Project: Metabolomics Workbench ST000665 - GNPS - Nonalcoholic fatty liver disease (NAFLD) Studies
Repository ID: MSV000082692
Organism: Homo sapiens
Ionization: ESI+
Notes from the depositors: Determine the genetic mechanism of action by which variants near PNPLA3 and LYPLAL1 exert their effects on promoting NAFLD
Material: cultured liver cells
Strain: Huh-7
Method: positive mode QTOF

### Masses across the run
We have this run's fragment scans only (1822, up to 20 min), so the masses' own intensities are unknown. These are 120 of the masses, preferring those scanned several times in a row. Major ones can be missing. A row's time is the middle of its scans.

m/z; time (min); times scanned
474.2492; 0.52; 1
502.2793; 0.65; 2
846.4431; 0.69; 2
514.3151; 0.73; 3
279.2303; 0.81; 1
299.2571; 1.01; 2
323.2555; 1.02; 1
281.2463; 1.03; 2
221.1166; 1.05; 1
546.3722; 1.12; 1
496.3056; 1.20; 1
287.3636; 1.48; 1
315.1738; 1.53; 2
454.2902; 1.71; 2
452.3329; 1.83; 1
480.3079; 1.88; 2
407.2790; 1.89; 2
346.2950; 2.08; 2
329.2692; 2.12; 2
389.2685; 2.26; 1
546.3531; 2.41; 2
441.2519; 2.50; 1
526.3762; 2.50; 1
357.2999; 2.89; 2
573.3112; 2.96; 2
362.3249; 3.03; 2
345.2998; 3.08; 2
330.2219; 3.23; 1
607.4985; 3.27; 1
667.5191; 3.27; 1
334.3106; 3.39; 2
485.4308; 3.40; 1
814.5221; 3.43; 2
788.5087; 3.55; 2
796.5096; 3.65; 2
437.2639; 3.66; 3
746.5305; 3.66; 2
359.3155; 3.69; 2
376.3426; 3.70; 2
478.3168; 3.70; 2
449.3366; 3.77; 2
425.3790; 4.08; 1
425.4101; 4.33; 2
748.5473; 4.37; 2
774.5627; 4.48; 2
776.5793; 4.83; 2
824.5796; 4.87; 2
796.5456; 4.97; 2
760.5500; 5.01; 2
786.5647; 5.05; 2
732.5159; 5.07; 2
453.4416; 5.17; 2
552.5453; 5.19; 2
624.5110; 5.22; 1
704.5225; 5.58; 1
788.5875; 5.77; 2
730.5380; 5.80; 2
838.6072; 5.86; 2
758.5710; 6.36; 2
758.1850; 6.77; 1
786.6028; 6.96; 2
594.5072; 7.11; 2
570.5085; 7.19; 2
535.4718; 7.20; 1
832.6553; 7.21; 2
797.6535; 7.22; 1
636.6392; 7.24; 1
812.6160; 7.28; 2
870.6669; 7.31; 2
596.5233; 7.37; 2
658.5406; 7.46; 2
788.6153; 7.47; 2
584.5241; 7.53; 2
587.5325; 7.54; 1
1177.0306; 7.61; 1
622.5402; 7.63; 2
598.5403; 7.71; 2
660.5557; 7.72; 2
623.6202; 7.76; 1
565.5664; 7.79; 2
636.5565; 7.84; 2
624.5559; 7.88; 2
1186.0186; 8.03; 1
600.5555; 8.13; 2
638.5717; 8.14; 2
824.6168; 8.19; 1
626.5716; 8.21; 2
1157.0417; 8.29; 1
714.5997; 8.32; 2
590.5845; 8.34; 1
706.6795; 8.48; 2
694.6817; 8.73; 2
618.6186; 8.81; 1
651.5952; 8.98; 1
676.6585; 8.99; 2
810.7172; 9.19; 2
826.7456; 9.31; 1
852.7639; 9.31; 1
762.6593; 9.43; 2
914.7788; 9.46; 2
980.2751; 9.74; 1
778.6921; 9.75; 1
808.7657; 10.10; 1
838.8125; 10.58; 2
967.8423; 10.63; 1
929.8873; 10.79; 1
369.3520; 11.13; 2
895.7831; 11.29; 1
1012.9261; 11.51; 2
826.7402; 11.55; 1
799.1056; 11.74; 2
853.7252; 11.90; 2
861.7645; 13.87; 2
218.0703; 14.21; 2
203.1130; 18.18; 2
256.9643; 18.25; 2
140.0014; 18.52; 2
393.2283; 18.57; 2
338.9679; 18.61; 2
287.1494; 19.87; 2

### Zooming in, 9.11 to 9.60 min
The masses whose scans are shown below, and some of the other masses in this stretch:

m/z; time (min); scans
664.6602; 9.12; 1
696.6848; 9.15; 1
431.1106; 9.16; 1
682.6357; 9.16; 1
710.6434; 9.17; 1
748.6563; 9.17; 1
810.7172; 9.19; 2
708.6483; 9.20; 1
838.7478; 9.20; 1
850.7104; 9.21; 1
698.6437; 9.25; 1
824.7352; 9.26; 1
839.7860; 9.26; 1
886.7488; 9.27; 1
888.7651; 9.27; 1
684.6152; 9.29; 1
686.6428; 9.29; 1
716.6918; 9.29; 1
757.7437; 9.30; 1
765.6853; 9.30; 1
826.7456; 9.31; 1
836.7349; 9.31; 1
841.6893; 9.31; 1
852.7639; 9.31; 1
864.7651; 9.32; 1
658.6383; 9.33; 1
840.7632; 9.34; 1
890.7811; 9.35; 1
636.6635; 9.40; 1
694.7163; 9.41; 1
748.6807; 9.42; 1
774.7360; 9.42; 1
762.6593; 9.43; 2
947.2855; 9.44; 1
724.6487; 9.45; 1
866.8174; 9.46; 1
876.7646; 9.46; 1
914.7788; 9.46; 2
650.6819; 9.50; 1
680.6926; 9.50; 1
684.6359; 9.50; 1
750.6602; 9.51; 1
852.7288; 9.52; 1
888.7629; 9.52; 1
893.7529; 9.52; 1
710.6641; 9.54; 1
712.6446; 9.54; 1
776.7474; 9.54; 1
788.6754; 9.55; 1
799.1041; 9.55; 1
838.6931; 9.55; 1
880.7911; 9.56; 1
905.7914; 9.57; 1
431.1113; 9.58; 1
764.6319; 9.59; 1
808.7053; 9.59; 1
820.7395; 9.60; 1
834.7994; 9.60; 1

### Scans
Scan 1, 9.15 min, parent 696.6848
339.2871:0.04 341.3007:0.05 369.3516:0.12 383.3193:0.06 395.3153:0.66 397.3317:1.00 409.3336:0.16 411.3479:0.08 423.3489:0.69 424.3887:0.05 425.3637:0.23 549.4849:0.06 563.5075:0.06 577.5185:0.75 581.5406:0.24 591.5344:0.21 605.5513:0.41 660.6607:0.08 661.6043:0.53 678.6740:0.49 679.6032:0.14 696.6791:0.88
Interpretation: Best ion formula, uncertain: C44H90NO4+.

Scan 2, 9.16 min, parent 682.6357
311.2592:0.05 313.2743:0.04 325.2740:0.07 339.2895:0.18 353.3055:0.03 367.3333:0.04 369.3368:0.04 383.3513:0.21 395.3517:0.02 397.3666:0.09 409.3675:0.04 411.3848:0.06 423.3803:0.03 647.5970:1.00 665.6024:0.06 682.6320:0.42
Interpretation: Fragments are those of a diacylglycerol. Mass fits DG 39:1, C42H80O5, as [M+NH4]+.
Peaks:
  311.2592 C19H35O3+
  313.2743 C19H37O3+
  325.2740 C20H37O3+
  339.2895 C21H39O3+
  383.3513 C24H47O3+
  397.3666 C25H49O3+
  409.3675 C26H49O3+
  411.3848 C26H51O3+
  647.5970 C42H79O4+
  682.6320 C42H84NO5+ (precursor)

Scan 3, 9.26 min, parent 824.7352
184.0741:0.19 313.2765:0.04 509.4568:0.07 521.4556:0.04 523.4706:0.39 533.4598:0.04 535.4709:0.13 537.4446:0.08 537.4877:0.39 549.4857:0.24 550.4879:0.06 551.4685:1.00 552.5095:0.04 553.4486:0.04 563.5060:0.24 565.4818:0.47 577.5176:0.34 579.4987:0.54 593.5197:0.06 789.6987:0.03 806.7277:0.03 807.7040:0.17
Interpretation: Ion formula C50H98NO7+; adduct and structure open. Estimated probability 0.92.
Peaks:
  509.4568 C32H61O4+
  521.4556 C33H61O4+
  523.4706 C33H63O4+
  535.4709 C34H63O4+
  537.4877 C34H65O4+
  549.4857 C35H65O4+
  551.4685 C34H63O5+
  553.4486 C33H61O6+
  563.5060 C36H67O4+
  565.4818 C35H65O5+
  577.5176 C37H69O4+
  579.4987 C36H67O5+
  807.7040 C50H95O7+

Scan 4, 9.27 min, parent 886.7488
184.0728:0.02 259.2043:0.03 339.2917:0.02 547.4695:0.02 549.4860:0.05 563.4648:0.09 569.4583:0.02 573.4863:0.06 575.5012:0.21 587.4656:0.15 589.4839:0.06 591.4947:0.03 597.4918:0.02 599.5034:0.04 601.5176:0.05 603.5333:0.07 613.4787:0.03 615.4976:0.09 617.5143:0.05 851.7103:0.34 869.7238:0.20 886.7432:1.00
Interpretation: Ion formula C53H101NNaO7+; adduct and structure open. This ion alone may not settle the call. Estimated probability 0.94.
Peaks:
  259.2043 C16H28NaO+
  339.2917 C21H39O3+
  547.4695 C33H64NaO4+
  569.4583 C35H62NaO4+
  587.4656 C35H64NaO5+
  591.4947 C35H68NaO5+
  599.5034 C37H68NaO4+
  613.4787 C37H66NaO5+
  615.4976 C37H68NaO5+
  869.7238 C53H98NaO7+
  886.7432 C53H101NNaO7+ (precursor)

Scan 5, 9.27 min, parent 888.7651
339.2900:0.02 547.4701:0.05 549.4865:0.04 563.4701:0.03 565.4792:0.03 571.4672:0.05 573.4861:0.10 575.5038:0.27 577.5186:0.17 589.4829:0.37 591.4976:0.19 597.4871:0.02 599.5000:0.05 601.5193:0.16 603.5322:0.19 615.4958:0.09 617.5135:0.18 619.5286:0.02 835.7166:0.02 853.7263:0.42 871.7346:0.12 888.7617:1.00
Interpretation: Likely formula C55H98O7 ([M+NH4]+, ion C55H102NO7+). Estimated probability 0.92. Class: Glycerolipids.
Peaks:
  339.2900 C21H39O3+
  547.4701 C35H63O4+
  549.4865 C35H65O4+
  563.4701 C35H63O5+
  573.4861 C37H65O4+
  575.5038 C37H67O4+
  577.5186 C37H69O4+
  589.4829 C37H65O5+
  591.4976 C37H67O5+
  601.5193 C39H69O4+
  603.5322 C39H71O4+
  615.4958 C39H67O5+
  617.5135 C39H69O5+
  619.5286 C39H71O5+
  835.7166 C55H95O5+
  853.7263 C55H97O6+
  871.7346 C55H99O7+
  888.7617 C55H102NO7+ (precursor)

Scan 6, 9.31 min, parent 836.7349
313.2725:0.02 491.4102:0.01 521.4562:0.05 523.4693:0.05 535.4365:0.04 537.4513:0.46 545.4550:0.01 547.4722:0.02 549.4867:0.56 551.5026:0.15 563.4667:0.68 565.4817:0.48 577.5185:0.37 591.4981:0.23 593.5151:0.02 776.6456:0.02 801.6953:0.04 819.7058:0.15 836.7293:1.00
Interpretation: Likely formula C51H94O7 ([M+NH4]+, ion C51H98NO7+). Estimated probability 0.98. Class: Glycerolipids.
Peaks:
  521.4562 C33H61O4+
  535.4365 C33H59O5+
  537.4513 C33H61O5+
  549.4867 C35H65O4+
  551.5026 C35H67O4+
  563.4667 C35H63O5+
  565.4817 C35H65O5+
  577.5185 C37H69O4+
  591.4981 C37H67O5+
  801.6953 C51H93O6+
  819.7058 C51H95O7+
  836.7293 C51H98NO7+ (precursor)

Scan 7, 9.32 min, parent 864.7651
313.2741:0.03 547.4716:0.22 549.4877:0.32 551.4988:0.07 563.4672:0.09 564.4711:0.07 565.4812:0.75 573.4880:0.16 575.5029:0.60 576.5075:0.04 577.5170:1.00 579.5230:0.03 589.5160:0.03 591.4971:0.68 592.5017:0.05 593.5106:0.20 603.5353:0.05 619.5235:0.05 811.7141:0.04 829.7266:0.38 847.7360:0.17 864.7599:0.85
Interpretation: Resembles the [M+NH4]+ spectrum of TG 51:2 (m/z 862.7858); the precursor differs by +O -CH2. Likely C53H98O7, observed as [M+NH4]+. The scaffold is a hypothesis.
Peaks:
  313.2741 C19H37O3+
  549.4877 C35H65O4+
  563.4672 C35H63O5+
  565.4812 C35H65O5+
  575.5029 C37H67O4+
  577.5170 C37H69O4+
  591.4971 C37H67O5+
  603.5353 C39H71O4+
  864.7599 C53H102NO7+ (precursor)

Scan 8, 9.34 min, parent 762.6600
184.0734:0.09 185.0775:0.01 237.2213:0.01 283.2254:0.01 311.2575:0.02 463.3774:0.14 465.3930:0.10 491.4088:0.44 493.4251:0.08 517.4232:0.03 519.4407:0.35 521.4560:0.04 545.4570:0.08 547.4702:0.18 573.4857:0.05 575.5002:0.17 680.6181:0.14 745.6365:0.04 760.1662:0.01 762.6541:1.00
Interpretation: Precursor ion composition C47H88NO6+; no structure assigned.
Peaks:
  311.2575 C19H35O3+
  463.3774 C29H51O4+
  465.3930 C29H53O4+
  491.4088 C31H55O4+
  493.4251 C31H57O4+
  517.4232 C33H57O4+
  519.4407 C33H59O4+
  521.4560 C33H61O4+
  545.4570 C35H61O4+
  547.4702 C35H63O4+
  573.4857 C37H65O4+
  680.6181 C42H82NO5+
  745.6365 C47H85O6+
  762.6541 C47H88NO6+ (precursor)

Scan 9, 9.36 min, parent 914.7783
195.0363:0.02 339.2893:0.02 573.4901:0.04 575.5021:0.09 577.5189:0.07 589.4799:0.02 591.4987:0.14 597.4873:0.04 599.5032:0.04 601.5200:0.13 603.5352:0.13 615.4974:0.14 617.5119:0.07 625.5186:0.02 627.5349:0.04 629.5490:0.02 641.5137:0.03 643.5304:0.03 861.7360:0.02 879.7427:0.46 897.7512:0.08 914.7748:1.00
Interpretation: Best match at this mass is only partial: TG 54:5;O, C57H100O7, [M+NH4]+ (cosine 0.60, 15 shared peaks). Formula: undetermined. Precursor loses NH3 to 897.7512, H2O + NH3 to 879.7427.

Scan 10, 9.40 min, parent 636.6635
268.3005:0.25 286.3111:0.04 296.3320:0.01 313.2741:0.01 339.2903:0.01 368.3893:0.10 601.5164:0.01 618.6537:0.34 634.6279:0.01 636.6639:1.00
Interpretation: Tentatively N-[(2S,3R)-3-hydroxyoctadecan-2-yl]tetracosanamide, CCCCCCCCCCCCCCCCCCCCCCCC(=O)NC(C)C(O)CCCCCCCCCCCCCCC or a related isomer (C42H85NO2, [M+H]+). Estimated probability 0.53.
Peaks:
  268.3005 C18H38N+
  286.3111 C18H40NO+
  368.3893 C24H50NO+
  618.6537 C42H84NO+
  636.6639 C42H86NO2+ (precursor)

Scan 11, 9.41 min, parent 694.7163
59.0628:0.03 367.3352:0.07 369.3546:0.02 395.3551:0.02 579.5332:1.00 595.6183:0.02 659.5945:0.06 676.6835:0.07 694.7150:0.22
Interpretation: Reads as inorganic or metal-containing ion. Estimated probability 0.80.

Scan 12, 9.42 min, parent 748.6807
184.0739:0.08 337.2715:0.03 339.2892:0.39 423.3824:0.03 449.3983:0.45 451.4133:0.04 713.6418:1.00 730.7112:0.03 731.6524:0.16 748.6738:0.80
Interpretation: DG 18:1_26:2, C47H86O5, [M+NH4]+; diacylglycerol by its class-specific fragments.
Peaks:
  339.2892 C21H39O3+
  449.3983 C29H53O3+
  713.6418 C47H85O4+
  731.6524 C47H87O5+

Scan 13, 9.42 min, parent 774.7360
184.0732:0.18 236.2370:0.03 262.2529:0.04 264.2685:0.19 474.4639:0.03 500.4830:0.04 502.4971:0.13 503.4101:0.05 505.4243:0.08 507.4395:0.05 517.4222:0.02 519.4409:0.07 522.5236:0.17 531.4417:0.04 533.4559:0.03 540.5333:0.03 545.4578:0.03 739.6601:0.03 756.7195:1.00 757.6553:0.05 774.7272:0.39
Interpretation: Likely formula C50H95NO4 ([M+H]+, ion C50H96NO4+). Estimated probability 0.81.
Peaks:
  262.2529 C18H32N+
  264.2685 C18H34N+
  502.4971 C34H64NO+
  505.4243 C32H57O4+
  507.4395 C32H59O4+
  519.4409 C33H59O4+
  522.5236 C34H68NO2+
  756.7195 C50H94NO3+
  774.7272 C50H96NO4+ (precursor)

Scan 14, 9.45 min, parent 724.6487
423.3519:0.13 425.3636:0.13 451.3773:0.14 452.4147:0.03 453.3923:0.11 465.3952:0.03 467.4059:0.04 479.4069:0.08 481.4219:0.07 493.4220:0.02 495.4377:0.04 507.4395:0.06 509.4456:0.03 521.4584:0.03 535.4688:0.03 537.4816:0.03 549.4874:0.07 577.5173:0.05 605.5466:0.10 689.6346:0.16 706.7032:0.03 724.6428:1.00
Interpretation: Precursor ion composition C44H86NO6+; no structure assigned.
Peaks:
  425.3636 C26H49O4+
  451.3773 C28H51O4+
  453.3923 C28H53O4+
  465.3952 C29H53O4+
  507.4395 C32H59O4+
  521.4584 C33H61O4+
  549.4874 C35H65O4+
  577.5173 C37H69O4+
  689.6346 C44H83NO4+•
  724.6428 C44H86NO6+ (precursor)

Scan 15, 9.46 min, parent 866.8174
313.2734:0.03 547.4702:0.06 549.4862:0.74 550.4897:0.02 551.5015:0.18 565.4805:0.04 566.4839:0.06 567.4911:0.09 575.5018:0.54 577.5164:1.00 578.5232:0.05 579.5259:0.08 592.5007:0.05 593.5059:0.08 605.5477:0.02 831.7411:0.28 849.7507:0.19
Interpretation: Best ion formula, uncertain: C54H108NO6+. Some main peaks are unassigned, so the spectrum may be mixed.

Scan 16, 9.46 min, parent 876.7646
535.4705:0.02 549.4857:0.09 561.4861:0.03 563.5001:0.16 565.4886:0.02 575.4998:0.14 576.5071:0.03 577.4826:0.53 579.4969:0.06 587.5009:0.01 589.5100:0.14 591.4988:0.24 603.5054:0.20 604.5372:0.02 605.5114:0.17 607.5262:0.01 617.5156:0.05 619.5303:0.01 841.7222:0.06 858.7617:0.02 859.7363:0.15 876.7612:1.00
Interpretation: Ion formula C54H102NO7+; adduct and structure open. Estimated probability 0.95. Class: Glycerolipids.
Peaks:
  549.4857 C35H65O4+
  561.4861 C36H65O4+
  577.4826 C36H65O5+
  579.4969 C36H67O5+
  589.5100 C37H67NO4+•
  591.4988 C37H67O5+
  605.5114 C38H69O5+
  617.5156 C39H69O5+
  859.7363 C54H99O7+
  876.7612 C54H102NO7+ (precursor)

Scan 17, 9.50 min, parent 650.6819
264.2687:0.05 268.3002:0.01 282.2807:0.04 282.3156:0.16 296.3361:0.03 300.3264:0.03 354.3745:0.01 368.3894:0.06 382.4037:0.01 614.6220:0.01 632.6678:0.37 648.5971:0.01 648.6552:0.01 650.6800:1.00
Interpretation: Likely formula C43H87NO2 ([M+H]+, ion C43H88NO2+). Estimated probability 0.94.
Candidates for C43H87NO2 [M+H]+, with the chance of each:
  CCCCCCCCCCCCCCCCCCCCCCCC(=O)NC(CC)C(O)CCCCCCCCCCCCCCC (in silico) (0.08)
  CCCCCCCCCCCCCCCCCCCCCCCC(=O)NC(C)C(O)CCCCCCCCCCCCCCCC (in silico) (0.07)
  other (0.85)
Peaks:
  264.2687 C18H34N+
  282.2807 C18H36NO+
  282.3156 C19H40N+
  300.3264 C19H42NO+
  368.3894 C24H50NO+
  632.6678 C43H86NO+
  650.6800 C43H88NO2+ (precursor)

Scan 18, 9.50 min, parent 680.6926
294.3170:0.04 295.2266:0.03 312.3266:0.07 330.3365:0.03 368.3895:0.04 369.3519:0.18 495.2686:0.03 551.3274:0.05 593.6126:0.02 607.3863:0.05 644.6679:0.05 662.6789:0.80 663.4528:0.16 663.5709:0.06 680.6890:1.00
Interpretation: Probably Cer 44:0;O2, C44H89NO3, as [M+H]+. This scan alone may not settle the call. Estimated probability 0.86.
Peaks:
  294.3170 C20H40N+
  312.3266 C20H42NO+
  330.3365 C20H44NO2+
  368.3895 C24H50NO+
  369.3519 C27H45+
  644.6679 C44H86NO+
  662.6789 C44H88NO2+
  680.6890 C44H90NO3+ (precursor)

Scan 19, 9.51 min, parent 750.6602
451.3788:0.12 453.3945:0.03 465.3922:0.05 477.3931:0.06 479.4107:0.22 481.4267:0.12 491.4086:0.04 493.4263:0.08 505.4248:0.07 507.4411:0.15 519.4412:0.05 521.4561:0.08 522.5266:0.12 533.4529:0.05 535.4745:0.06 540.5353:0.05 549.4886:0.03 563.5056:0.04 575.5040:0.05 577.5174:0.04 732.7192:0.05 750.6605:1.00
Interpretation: Ion formula C46H88NO6+; adduct and structure open. Estimated probability 0.99. Class: Glycerolipids.
Peaks:
  451.3788 C28H51O4+
  453.3945 C28H53O4+
  465.3922 C29H53O4+
  477.3931 C30H53O4+
  479.4107 C30H55O4+
  481.4267 C30H57O4+
  491.4086 C31H55O4+
  493.4263 C31H57O4+
  505.4248 C32H57O4+
  507.4411 C32H59O4+
  519.4412 C33H59O4+
  521.4561 C33H61O4+
  522.5266 C34H68NO2+
  535.4745 C34H63O4+
  540.5353 C34H70NO3+
  549.4886 C35H65O4+
  563.5056 C36H67O4+
  575.5040 C37H67O4+
  577.5174 C37H69O4+
  750.6605 C46H88NO6+ (precursor)

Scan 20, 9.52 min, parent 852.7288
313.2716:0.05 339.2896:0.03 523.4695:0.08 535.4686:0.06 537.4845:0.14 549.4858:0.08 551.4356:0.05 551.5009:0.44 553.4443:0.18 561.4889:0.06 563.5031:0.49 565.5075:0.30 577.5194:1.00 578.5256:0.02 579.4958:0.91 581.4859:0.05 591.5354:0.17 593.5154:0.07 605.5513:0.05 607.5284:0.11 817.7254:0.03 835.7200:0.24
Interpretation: Best ion formula, uncertain: C51H98NO8+. This scan alone may not settle the call. Estimated probability 0.81.
Peaks:
  549.4858 C35H65O4+
  551.5009 C35H67O4+
  553.4443 C33H61O6+
  561.4889 C36H65O4+
  563.5031 C36H67O4+
  577.5194 C37H69O4+
  579.4958 C36H67O5+
  591.5354 C38H71O4+
  593.5154 C37H69O5+
  605.5513 C39H73O4+
  607.5284 C38H71O5+

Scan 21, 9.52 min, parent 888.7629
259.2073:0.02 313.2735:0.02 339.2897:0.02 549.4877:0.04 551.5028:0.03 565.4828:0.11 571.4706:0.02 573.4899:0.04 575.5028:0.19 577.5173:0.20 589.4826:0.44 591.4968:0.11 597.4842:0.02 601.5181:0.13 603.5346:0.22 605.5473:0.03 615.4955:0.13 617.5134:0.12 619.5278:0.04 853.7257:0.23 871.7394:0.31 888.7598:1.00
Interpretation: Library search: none. Formula: undetermined. Precursor loses NH3 to 871.7394, H2O + NH3 to 853.7257.

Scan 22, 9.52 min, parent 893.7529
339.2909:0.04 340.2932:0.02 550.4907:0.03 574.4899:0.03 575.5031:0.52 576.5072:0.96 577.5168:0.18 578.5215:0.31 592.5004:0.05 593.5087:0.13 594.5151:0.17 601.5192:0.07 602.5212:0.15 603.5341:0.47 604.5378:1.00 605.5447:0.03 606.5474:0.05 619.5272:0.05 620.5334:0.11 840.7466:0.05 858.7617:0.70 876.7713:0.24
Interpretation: Best ion formula, uncertain: C53H101N2O8+. This ion alone may not settle the call. Estimated probability 0.64.
Peaks:
  339.2909 C21H39O3+
  593.5087 C32H69N2O7+
  606.5474 C38H72NO4+

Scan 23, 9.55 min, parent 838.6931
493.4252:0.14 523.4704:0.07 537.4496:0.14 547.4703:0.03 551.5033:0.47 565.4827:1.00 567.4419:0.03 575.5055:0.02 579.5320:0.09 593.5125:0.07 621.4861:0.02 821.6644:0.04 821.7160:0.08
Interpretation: Likely formula C53H88O6 ([M+NH4]+, ion C53H92NO6+). Estimated probability 0.98. Class: Glycerolipids.
Peaks:
  493.4252 C31H57O4+
  523.4704 C33H63O4+
  537.4496 C33H61O5+
  551.5033 C35H67O4+
  565.4827 C35H65O5+
  579.5320 C37H71O4+
  593.5125 C37H69O5+
  821.6644 C53H89O6+

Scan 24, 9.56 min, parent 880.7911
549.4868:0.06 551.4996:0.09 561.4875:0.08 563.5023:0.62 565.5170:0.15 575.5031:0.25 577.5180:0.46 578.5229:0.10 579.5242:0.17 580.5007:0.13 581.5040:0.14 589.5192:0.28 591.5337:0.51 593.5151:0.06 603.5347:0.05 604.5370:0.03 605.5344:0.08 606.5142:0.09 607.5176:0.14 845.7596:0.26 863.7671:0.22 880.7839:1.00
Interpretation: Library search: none. Formula: undetermined. Precursor loses NH3 to 863.7671, H2O + NH3 to 845.7596.

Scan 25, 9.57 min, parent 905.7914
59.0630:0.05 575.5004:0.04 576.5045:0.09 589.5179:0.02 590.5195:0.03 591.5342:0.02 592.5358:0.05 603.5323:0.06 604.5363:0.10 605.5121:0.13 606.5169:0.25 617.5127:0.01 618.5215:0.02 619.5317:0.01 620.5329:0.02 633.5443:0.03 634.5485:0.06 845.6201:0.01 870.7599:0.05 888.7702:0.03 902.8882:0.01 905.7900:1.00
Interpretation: Ion formula C55H105N2O7+; adduct and structure open. This ion alone may not settle the call. Estimated probability 0.96.
Peaks:
  575.5004 C32H67N2O6+
  870.7599 C55H100NO6+
  888.7702 C55H102NO7+
  905.7900 C55H105N2O7+ (precursor)

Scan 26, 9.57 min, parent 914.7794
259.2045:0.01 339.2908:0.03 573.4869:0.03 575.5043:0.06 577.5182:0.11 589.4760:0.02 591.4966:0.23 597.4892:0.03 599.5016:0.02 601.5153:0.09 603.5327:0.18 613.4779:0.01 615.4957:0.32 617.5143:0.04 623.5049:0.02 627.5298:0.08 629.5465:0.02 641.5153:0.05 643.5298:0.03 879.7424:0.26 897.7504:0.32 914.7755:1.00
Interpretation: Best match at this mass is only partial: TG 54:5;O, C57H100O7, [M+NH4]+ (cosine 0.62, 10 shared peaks). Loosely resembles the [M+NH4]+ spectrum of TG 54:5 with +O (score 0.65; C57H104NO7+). Formula: undetermined. Precursor loses NH3 to 897.7504, H2O + NH3 to 879.7424.

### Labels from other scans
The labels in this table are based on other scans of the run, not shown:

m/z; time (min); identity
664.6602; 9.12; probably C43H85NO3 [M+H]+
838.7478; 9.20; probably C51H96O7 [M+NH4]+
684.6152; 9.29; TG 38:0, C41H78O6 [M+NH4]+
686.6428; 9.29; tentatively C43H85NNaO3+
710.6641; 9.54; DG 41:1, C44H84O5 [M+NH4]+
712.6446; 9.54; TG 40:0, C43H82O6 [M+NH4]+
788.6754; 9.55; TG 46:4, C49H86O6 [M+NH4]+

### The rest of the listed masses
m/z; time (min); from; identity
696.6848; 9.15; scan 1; tentatively C44H90NO4+
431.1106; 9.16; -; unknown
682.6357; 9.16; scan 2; DG 39:1, C42H80O5 [M+NH4]+
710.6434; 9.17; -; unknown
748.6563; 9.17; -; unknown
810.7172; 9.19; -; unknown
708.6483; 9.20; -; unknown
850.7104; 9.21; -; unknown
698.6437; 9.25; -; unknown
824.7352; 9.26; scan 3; C50H98NO7+
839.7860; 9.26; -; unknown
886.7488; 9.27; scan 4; probably C53H101NNaO7+
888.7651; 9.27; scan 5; probably C55H98O7 [M+NH4]+
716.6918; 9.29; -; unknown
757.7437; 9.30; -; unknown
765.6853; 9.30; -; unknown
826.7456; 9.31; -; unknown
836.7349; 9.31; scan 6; probably C51H94O7 [M+NH4]+
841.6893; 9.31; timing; probably [M+Na]+ of the molecule that gives 836.7349 (C51H94O7)
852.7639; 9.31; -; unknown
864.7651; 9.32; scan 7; probably C53H98O7 [M+NH4]+
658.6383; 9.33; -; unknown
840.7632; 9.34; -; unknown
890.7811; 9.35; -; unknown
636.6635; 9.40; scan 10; tentatively N-[(2S,3R)-3-hydroxyoctadecan-2-yl]tetracosanamide or an isomer, C42H85NO2 [M+H]+
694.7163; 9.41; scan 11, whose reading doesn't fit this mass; unknown
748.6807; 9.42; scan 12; DG 18:1_26:2, C47H86O5 [M+NH4]+
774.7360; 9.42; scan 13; probably C50H95NO4 [M+H]+
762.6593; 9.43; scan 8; C47H88NO6+
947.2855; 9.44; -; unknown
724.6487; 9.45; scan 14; C44H86NO6+
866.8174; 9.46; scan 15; tentatively C54H108NO6+ (the spectrum may be mixed)
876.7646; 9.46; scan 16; C54H102NO7+
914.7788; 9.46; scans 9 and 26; unknown
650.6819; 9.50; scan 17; probably C43H87NO2 [M+H]+
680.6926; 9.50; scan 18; likely Cer 44:0;O2, C44H89NO3 [M+H]+
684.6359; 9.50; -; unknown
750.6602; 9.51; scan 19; C46H88NO6+
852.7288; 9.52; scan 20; tentatively C51H98NO8+
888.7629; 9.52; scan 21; unknown
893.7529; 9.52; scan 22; tentatively C53H101N2O8+
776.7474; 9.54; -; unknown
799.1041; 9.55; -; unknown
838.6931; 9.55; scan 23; probably C53H88O6 [M+NH4]+
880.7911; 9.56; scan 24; unknown
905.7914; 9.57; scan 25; probably C55H105N2O7+
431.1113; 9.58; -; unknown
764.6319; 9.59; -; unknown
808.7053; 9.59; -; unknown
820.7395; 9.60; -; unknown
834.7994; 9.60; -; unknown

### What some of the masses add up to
- At 9.31 min, 2 masses probably come from one molecule, C51H94O7: 836.7349 [M+NH4]+ and 841.6893 [M+Na]+.